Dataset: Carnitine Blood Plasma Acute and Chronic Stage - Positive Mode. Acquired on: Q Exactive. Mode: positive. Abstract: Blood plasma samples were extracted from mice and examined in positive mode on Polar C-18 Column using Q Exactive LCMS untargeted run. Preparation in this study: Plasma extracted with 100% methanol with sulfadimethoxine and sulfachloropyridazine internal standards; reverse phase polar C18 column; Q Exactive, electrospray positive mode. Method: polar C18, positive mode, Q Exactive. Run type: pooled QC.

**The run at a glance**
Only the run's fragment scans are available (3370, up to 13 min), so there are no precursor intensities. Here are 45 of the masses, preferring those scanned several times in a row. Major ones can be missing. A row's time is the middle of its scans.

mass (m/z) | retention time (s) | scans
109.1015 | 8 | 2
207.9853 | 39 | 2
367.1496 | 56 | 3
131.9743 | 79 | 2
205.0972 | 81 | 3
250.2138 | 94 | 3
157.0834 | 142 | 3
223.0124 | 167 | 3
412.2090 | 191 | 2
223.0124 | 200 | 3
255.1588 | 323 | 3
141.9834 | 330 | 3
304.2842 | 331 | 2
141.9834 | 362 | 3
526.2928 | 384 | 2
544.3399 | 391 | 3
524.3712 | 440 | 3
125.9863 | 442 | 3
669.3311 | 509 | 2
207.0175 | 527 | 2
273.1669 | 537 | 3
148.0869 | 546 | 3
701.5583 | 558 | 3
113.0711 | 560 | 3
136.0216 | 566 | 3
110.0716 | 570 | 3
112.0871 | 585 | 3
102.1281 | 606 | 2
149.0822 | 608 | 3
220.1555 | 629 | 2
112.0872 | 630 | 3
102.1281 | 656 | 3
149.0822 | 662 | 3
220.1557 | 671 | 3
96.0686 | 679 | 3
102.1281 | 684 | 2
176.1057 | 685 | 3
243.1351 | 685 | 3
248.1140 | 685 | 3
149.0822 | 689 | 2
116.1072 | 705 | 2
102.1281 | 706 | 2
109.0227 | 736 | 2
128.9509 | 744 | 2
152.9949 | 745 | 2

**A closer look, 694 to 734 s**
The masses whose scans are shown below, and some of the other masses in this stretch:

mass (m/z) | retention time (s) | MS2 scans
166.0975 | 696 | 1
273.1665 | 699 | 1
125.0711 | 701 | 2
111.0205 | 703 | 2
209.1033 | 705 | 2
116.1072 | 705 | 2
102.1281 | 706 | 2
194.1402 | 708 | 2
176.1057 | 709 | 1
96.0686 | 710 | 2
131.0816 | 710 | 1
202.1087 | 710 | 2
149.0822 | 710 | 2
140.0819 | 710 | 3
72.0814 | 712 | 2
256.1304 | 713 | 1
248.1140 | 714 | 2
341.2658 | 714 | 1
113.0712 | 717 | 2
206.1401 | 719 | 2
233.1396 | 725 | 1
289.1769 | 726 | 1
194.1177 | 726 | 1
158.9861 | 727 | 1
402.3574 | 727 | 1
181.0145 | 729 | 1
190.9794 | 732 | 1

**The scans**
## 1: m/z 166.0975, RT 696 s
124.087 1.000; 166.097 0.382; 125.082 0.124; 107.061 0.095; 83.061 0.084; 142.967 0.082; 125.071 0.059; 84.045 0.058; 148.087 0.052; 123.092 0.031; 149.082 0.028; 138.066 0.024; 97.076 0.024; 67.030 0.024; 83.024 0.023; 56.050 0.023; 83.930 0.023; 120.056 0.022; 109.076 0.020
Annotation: C8H12N3O+; most likely C8H11N3O as [M+H]+. No structure assigned. Confidence 0.87.
Assigned peaks:
166.097 C8H12N3O+ precursor
148.087 C8H10N3+ loss of H2O
125.071 C6H9N2O+ loss of C2H3N
124.087 C6H10N3+ loss of C2H2O
107.061 C6H7N2+ loss of C2H5NO
84.045 C4H6NO+ loss of C4H6N2
83.061 C4H7N2+ loss of C4H5NO
Possible structures for C8H11N3O [M+H]+ (probability):
N-(2,5-dimethylpyrimidin-4-yl)acetamide, CC(=O)Nc1nc(C)ncc1C (in silico), p=0.09
CC(=O)Nc1cnc(C)nc1C (in silico), p=0.04
CC(=O)Nc1nc(C)cnc1C (in silico), p=0.04
something else, p=0.83

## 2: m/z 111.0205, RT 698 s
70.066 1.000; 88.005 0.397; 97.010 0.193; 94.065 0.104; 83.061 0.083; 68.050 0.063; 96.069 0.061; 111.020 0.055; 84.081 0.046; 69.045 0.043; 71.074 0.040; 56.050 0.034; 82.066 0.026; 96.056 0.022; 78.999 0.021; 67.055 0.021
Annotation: Unassigned.

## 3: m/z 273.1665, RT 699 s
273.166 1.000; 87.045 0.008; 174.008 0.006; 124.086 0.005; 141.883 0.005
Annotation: Best ion formula, uncertain: C12H26NaO5+. Another ion of the same compound would help confirm this. Confidence 0.55.
Assigned peaks:
273.166 C12H26NaO5+ precursor
87.045 C4H7O2+

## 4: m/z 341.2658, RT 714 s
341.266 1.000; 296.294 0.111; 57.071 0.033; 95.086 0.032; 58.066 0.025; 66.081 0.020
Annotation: Small ions: 95.086 C7H11+, 58.066 C3H8N+, 57.071 C4H9+.

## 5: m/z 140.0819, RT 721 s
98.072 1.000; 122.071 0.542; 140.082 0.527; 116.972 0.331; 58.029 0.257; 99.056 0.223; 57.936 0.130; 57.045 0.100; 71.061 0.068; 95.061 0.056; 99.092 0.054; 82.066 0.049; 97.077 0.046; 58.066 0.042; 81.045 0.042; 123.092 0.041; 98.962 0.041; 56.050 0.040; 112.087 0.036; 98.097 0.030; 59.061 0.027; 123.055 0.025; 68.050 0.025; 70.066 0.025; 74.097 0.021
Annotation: C6H10N3O+; most likely C6H9N3O as [M+H]+. No structure assigned. Confidence 0.85.
Assigned peaks:
140.082 C6H10N3O+ precursor
122.071 C6H8N3+ loss of H2O
99.056 C4H7N2O+ loss of C2H3N
98.072 C4H8N3+ loss of C2H2O
97.077 C5H9N2+ loss of HNCO
95.061 C5H7N2+ loss of CH3NO
82.066 C5H8N+ loss of CH2N2O
81.045 C4H5N2+ loss of C2H5NO
71.061 C3H7N2+ loss of C3H3NO
58.066 C3H8N+ loss of C3H2N2O
58.029 C2H4NO+ loss of C4H6N2
57.045 C2H5N2+ loss of C4H5NO
56.050 C3H6N+ loss of C3H4N2O

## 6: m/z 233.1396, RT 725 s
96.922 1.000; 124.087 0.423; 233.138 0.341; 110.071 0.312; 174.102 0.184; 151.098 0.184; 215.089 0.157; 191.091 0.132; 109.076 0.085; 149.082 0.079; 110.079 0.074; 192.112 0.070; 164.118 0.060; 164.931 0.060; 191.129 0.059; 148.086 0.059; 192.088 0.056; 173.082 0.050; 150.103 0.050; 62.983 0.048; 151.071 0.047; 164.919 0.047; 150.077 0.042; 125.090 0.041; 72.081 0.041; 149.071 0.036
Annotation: Small ions: 174.102 C10H12N3+, 173.082 C9H9N4+, 164.118 C9H14N3+, 124.087 C6H10N3+, 110.071 C5H8N3+, 109.076 C6H9N2+. Commonly read as 110.071 (histidine immonium), though other structures fit.

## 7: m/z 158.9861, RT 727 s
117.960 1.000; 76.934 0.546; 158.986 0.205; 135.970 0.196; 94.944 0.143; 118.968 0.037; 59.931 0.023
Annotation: Likely inorganic or metal-containing ion. Confidence 0.80.

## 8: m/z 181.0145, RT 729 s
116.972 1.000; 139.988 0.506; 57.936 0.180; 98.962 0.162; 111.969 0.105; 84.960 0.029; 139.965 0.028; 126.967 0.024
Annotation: Likely inorganic or metal-containing ion. Confidence 0.80.

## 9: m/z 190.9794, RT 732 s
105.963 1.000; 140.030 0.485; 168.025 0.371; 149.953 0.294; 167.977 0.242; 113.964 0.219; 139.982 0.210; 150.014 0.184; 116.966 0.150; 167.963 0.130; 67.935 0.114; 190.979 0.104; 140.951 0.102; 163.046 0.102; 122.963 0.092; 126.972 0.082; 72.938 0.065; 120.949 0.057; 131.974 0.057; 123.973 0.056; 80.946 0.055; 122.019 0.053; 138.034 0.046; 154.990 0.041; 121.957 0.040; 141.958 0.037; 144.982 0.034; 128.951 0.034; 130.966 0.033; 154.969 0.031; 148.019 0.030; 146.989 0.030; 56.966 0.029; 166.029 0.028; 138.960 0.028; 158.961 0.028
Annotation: Likely inorganic or metal-containing ion. Confidence 0.80.

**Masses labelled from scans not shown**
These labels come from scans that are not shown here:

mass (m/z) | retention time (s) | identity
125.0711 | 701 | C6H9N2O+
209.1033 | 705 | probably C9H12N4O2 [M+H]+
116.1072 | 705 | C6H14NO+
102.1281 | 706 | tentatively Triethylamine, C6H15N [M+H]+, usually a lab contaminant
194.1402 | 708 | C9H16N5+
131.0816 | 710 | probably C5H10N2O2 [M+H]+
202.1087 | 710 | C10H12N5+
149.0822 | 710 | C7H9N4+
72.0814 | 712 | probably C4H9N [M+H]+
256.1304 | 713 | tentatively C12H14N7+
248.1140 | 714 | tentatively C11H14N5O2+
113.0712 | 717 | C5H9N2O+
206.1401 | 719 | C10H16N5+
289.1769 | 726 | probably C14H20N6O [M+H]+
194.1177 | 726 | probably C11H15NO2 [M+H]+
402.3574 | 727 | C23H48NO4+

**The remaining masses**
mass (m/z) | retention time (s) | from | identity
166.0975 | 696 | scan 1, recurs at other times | probably C8H11N3O [M+H]+ (perhaps background, or a peak's tail)
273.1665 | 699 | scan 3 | tentatively C12H26NaO5+
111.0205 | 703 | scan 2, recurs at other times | no label (perhaps background, or a peak's tail)
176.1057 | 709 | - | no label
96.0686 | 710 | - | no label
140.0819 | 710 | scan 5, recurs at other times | probably C6H9N3O [M+H]+ (perhaps background, or a peak's tail)
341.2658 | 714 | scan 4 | no label
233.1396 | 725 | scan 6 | no label
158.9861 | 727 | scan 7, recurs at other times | probably an inorganic or metal-containing ion (perhaps background, or a peak's tail)
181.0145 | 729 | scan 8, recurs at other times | probably an inorganic or metal-containing ion (perhaps background, or a peak's tail)
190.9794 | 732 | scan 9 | probably an inorganic or metal-containing ion